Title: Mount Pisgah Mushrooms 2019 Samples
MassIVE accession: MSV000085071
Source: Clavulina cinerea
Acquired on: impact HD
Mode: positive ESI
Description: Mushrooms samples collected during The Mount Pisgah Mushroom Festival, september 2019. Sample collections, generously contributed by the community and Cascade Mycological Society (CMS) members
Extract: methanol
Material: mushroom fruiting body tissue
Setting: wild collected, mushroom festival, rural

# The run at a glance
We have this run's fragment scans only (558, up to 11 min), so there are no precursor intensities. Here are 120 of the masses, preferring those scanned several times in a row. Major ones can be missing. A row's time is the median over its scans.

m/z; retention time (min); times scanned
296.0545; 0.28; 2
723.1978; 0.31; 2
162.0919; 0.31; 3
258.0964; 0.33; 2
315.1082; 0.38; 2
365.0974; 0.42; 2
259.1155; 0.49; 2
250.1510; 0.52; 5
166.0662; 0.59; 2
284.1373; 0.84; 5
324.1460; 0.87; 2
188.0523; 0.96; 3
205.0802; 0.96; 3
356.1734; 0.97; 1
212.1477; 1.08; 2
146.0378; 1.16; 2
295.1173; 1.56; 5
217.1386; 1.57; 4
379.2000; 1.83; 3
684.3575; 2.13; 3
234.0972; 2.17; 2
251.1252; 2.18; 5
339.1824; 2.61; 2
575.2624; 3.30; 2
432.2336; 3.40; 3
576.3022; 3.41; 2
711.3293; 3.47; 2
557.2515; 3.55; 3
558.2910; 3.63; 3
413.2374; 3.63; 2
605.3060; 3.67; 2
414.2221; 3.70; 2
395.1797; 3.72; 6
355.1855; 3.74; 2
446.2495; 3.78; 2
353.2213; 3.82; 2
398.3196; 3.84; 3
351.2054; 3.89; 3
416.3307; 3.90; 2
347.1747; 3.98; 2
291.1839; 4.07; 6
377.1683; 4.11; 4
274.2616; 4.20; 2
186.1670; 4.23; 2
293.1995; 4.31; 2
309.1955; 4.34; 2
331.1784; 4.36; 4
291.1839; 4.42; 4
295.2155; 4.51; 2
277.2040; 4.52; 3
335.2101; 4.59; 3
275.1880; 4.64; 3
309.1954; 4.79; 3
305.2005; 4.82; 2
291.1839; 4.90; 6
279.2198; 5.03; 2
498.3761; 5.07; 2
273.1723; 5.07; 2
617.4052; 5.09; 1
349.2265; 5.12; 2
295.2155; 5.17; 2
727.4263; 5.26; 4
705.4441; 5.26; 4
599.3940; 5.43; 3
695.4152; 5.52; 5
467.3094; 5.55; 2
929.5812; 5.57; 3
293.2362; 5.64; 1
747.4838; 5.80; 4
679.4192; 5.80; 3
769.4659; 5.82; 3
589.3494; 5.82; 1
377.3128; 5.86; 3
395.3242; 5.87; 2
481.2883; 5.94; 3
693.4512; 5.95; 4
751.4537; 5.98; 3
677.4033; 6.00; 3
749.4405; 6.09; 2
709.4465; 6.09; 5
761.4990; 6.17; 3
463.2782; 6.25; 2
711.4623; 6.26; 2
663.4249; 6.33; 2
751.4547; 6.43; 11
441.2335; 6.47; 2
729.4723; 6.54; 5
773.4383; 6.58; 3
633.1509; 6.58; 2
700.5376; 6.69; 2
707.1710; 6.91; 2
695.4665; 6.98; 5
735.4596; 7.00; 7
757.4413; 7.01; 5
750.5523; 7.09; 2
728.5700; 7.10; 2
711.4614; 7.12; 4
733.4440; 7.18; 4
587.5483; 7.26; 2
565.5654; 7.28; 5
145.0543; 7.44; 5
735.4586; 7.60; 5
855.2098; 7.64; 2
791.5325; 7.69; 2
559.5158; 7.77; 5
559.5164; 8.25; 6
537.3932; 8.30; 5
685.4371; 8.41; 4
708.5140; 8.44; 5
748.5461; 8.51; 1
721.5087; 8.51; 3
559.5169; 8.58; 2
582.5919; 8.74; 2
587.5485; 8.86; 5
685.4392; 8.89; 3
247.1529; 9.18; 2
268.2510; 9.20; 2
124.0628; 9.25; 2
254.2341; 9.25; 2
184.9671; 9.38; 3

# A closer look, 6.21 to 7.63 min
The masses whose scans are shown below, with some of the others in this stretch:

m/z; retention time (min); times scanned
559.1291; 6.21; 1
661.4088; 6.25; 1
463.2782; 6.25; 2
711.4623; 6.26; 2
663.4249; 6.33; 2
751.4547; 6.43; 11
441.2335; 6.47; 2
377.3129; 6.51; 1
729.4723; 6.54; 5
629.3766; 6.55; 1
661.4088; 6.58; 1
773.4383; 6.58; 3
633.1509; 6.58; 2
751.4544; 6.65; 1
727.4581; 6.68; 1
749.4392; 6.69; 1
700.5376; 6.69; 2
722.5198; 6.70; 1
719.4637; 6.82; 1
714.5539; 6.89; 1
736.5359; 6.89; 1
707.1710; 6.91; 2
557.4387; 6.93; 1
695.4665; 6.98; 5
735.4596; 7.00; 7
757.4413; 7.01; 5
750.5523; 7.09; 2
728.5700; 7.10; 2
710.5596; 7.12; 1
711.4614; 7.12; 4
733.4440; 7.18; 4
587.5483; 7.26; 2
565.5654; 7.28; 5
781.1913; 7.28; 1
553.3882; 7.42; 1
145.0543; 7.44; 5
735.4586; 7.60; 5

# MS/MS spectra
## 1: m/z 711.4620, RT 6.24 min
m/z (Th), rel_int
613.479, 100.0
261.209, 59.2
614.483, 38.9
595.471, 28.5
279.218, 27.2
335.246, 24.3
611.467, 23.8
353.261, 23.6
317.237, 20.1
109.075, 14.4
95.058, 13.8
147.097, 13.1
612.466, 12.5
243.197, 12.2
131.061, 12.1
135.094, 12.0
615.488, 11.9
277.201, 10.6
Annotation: Small ions: 131.061 C8H7N2+, 109.075 C6H9N2+. No confident formula. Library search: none.

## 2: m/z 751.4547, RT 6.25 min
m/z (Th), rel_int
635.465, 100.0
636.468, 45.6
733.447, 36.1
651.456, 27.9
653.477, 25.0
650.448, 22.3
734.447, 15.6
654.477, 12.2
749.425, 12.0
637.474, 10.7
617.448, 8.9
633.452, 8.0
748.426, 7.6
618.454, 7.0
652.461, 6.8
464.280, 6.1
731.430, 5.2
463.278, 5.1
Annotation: Tentative composition C39H69NaO10P+. This ion alone may not settle the call.

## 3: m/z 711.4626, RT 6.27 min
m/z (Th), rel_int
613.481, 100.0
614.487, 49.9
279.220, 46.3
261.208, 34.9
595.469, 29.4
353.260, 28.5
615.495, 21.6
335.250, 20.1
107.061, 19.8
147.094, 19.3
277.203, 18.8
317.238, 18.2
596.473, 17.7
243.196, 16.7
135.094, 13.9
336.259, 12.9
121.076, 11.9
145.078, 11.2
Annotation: Small ions: 121.076 C7H9N2+. No confident formula. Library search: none.

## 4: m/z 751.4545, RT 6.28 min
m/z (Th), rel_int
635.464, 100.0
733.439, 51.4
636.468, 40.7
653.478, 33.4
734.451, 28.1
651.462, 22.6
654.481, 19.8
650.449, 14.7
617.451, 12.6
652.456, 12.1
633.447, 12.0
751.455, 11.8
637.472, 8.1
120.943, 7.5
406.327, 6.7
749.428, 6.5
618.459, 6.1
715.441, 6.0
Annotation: Tentative composition C39H69NaO10P+. This ion alone may not settle the call.

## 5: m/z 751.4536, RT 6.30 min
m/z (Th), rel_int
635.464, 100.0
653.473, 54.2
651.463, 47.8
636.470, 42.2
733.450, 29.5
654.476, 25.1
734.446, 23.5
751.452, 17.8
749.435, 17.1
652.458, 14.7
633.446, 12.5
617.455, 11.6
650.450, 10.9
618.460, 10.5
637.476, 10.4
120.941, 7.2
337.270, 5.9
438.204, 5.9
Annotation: Tentative composition C39H69NaO10P+. This ion alone may not settle the call.

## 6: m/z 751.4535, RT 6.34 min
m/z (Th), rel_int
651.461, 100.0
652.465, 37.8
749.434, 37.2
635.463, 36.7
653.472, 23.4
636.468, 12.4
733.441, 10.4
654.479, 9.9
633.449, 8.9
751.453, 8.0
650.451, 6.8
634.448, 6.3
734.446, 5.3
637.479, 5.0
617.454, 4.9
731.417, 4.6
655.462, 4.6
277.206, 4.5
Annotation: Tentative composition C39H69NaO10P+.

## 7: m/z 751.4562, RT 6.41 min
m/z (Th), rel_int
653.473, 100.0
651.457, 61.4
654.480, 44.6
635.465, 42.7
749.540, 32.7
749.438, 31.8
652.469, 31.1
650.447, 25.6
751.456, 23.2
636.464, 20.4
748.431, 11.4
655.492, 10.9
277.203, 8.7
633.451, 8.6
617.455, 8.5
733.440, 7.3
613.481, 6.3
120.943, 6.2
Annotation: Tentatively the lipid PA 36:4;O2 (C39H69O10P, [M+Na]+).
Peak assignments:
- m/z 613.481 C37H66NaO5+
- m/z 617.455 C34H66O7P+
- m/z 633.451 C34H66O8P+
- m/z 653.473 C39H66NaO6+
- m/z 654.480 C39H67NaO6+•
- m/z 655.492 C39H68NaO6+
- m/z 733.440 C39H67NaO9P+
- m/z 751.456 C39H69NaO10P+ precursor

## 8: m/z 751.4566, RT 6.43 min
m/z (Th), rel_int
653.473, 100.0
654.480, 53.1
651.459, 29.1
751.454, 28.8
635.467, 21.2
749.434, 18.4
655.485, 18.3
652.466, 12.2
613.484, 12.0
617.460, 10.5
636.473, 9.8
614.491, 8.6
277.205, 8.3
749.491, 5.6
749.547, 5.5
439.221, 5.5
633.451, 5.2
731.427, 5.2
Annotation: Tentatively the lipid PA 36:4;O2 (C39H69O10P, [M+Na]+).
Peak assignments:
- m/z 439.221 C21H37NaO6P+
- m/z 633.451 C34H66O8P+
- m/z 653.473 C39H66NaO6+
- m/z 654.480 C39H67NaO6+•
- m/z 751.454 C39H69NaO10P+ precursor

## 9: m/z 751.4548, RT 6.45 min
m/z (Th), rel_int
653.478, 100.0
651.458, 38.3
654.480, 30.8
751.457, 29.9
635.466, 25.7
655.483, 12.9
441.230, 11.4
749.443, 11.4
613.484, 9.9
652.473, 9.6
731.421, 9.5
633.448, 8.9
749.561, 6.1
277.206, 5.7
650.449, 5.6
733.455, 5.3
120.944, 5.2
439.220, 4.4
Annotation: Tentatively the lipid PA 36:4;O2 (C39H69O10P, [M+Na]+).
Peak assignments:
- m/z 439.220 C21H37NaO6P+
- m/z 653.478 C39H66NaO6+
- m/z 751.457 C39H69NaO10P+ precursor

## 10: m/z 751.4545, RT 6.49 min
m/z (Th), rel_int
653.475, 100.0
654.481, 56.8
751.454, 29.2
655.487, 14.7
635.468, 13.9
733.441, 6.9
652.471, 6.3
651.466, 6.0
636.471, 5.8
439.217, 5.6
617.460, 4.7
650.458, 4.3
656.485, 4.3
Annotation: Tentative composition C39H69NaO10P+. This ion alone may not settle the call.
Peak assignments:
- m/z 653.475 C39H66NaO6+
- m/z 654.481 C39H67NaO6+•
- m/z 655.487 C39H68NaO6+
- m/z 733.441 C39H67NaO9P+
- m/z 751.454 C39H69NaO10P+ precursor

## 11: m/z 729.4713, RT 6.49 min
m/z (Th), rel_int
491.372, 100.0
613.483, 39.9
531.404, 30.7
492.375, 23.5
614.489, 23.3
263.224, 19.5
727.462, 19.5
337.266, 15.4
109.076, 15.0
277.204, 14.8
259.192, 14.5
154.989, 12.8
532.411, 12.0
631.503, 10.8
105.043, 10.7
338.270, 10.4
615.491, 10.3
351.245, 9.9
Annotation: Tentative composition C39H70O10P+. This ion alone may not settle the call.

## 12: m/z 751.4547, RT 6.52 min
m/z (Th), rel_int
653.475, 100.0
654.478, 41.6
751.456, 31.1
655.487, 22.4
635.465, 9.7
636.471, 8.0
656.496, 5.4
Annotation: Tentative composition C39H69NaO10P+. This ion alone may not settle the call.
Peak assignments:
- m/z 653.475 C39H66NaO6+
- m/z 751.456 C39H69NaO10P+ precursor

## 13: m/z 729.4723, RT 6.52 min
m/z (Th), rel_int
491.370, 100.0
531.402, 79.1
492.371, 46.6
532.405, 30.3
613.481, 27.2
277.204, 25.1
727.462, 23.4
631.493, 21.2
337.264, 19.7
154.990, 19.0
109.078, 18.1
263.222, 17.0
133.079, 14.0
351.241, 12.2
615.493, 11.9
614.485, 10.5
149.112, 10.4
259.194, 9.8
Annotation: Tentative composition C39H70O10P+. This ion alone may not settle the call.
Peak assignments:
- m/z 154.990 C6H4O3P+
- m/z 263.222 C14H31O4+
- m/z 491.370 C30H51O5+
- m/z 492.371 C30H53O3P+•
- m/z 531.402 C33H55O5+
- m/z 631.493 C39H67O6+

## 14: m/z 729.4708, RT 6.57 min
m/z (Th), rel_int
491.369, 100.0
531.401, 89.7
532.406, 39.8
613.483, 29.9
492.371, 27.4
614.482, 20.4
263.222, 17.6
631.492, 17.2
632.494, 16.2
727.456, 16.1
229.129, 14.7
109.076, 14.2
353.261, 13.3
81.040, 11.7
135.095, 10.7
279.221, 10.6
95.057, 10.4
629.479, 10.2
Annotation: Tentative composition C39H70O10P+. This ion alone may not settle the call.

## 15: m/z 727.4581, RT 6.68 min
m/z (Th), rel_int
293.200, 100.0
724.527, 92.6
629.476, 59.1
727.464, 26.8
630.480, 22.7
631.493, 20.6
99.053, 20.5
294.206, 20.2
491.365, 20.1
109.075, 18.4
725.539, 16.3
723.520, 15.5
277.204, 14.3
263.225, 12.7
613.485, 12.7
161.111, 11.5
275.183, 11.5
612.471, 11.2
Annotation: No confident formula. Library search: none.

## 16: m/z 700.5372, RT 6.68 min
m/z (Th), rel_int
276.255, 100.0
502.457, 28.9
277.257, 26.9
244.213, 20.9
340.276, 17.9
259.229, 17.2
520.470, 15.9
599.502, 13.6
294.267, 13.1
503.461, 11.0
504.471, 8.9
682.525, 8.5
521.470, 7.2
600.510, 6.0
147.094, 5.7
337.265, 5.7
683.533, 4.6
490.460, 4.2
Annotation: Tentative composition C39H74NO9+.

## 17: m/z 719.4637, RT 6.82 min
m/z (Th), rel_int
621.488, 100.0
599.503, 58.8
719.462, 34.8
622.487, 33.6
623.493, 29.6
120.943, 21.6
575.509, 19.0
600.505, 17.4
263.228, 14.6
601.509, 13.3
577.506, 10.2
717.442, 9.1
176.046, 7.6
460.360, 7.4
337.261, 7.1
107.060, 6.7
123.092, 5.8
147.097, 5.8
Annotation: Tentative composition C39H69NaO8P+.

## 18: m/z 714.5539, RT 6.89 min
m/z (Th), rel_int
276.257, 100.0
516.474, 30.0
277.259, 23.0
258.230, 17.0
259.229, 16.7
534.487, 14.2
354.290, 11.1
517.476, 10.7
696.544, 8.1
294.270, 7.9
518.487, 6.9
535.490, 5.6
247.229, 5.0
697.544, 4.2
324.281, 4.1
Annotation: Tentative composition C40H76NO9+. Much of the strong signal is not assigned to this ion.

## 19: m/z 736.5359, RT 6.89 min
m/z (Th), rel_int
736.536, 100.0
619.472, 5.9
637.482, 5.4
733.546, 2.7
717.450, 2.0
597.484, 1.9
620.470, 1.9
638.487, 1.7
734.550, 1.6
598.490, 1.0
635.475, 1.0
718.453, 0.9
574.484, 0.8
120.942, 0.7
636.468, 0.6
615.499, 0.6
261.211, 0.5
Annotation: Tentatively the lipid HexCer 34:2;O3 (C40H75NO9, [M+Na]+). This ion alone may not settle the call.
Peak assignments:
- m/z 574.484 C36H64NO4+
- m/z 597.484 C37H66NaO4+
- m/z 598.490 C37H67NaO4+•
- m/z 620.470 C33H66NO9+
- m/z 736.536 C40H75NNaO9+ precursor

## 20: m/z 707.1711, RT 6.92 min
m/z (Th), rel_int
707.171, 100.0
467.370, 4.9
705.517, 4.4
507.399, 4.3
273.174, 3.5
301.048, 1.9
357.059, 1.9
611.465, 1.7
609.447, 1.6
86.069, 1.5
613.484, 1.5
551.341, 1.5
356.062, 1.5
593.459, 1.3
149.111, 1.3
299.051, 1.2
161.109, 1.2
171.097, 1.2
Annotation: No confident formula. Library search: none.

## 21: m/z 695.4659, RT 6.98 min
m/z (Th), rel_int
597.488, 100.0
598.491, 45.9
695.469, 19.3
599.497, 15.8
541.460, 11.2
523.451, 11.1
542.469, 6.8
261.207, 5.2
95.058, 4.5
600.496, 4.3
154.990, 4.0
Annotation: Tentative composition C39H68O8P+.
Peak assignments:
- m/z 261.207 C14H29O4+
- m/z 541.460 C36H61O3+
- m/z 597.488 C39H65O4+
- m/z 695.469 C39H68O8P+ precursor

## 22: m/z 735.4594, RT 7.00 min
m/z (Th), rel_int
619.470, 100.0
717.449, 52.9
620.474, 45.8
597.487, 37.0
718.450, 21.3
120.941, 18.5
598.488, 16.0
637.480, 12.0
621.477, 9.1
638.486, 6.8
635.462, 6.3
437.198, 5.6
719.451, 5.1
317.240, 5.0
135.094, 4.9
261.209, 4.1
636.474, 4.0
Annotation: Tentative composition C39H69NaO9P+. A better scan would help confirm this.

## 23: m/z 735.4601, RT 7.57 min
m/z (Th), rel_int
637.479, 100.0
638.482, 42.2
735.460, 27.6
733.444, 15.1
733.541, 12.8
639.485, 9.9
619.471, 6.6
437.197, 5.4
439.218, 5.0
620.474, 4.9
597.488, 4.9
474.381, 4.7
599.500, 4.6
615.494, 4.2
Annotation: Tentatively the lipid PA 36:4;O (C39H69O9P, [M+Na]+).
Peak assignments:
- m/z 597.488 C37H66NaO4+
- m/z 599.500 C37H68NaO4+
- m/z 615.494 C37H68NaO5+
- m/z 637.479 C39H66NaO5+
- m/z 735.460 C39H69NaO9P+ precursor

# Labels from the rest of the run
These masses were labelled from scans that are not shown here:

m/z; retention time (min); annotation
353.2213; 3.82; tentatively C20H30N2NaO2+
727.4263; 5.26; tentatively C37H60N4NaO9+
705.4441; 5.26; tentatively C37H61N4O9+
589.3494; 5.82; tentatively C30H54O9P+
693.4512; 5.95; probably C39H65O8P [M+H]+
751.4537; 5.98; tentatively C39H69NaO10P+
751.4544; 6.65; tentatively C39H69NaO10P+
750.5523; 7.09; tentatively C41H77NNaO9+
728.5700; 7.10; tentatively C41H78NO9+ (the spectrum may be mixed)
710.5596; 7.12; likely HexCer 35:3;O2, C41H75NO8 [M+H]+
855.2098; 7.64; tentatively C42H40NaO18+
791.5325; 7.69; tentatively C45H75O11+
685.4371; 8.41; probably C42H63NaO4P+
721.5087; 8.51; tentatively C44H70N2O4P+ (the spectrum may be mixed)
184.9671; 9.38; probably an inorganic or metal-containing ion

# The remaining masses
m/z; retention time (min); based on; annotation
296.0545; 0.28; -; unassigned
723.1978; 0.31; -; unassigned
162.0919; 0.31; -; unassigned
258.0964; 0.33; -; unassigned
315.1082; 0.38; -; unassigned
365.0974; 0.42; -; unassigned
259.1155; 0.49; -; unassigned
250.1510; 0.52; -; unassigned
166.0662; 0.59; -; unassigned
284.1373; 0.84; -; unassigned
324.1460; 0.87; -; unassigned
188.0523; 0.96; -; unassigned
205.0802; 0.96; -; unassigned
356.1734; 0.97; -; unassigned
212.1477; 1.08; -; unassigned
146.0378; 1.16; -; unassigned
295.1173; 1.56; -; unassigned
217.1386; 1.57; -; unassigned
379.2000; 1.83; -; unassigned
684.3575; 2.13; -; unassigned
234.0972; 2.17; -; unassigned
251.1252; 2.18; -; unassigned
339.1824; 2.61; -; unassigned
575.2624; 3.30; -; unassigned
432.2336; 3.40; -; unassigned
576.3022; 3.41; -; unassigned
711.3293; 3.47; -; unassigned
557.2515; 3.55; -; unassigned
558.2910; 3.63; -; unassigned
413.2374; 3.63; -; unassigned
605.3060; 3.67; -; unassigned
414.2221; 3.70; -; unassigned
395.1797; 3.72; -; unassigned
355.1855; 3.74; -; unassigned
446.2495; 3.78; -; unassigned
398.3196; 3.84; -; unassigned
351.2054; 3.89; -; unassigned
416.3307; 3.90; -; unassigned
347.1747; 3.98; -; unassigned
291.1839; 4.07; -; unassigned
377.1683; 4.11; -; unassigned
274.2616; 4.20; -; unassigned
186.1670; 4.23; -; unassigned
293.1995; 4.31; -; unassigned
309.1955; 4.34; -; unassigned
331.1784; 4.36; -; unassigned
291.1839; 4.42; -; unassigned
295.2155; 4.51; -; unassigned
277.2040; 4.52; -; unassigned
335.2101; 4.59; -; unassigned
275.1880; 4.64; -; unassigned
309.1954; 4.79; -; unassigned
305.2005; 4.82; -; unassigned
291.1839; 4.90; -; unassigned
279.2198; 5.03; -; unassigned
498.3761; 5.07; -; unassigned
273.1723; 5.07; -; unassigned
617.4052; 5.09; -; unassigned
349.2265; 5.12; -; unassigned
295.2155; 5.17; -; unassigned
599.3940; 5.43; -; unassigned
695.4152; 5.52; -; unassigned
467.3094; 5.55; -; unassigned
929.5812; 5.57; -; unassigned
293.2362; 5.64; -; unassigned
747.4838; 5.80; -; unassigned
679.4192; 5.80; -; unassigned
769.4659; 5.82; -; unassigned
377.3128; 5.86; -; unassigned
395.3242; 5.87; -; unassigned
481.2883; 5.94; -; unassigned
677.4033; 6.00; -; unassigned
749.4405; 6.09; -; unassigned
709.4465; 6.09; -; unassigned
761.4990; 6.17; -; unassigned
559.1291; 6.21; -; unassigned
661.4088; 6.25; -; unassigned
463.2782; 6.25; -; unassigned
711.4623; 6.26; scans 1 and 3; unassigned
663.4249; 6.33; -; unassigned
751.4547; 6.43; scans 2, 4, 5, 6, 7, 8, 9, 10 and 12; tentatively PA 36:4;O2, C39H69O10P [M+Na]+
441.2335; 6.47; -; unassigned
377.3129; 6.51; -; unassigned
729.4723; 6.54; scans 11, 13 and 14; tentatively C39H70O10P+
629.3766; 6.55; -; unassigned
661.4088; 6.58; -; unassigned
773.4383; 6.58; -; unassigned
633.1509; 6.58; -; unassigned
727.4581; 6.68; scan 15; unassigned
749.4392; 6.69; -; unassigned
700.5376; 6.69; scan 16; tentatively C39H74NO9+
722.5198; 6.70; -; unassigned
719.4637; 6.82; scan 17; tentatively C39H69NaO8P+
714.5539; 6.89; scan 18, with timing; probably [M+H]+ of the molecule that gives 736.5359 (tentatively HexCer 34:2;O3)
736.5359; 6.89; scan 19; tentatively HexCer 34:2;O3, C40H75NO9 [M+Na]+
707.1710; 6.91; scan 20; unassigned
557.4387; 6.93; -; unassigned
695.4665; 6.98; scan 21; tentatively C39H68O8P+
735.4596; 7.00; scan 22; tentatively C39H69NaO9P+
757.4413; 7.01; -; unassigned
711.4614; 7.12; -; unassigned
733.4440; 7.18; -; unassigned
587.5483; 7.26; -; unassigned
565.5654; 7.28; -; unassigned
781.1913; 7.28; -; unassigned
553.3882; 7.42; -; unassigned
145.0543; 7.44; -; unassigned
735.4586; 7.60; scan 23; tentatively PA 36:4;O, C39H69O9P [M+Na]+
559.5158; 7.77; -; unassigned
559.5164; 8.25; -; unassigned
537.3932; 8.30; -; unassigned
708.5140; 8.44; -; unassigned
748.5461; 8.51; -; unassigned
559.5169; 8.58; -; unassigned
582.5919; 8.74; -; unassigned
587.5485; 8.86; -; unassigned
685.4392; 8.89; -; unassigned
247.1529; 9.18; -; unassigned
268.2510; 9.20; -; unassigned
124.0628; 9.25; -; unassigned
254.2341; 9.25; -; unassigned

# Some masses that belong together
- At 6.89 min, 2 masses probably come from one molecule, tentatively HexCer 34:2;O3 (C40H75NO9): 736.5359 [M+Na]+ and 714.5539 [M+H]+.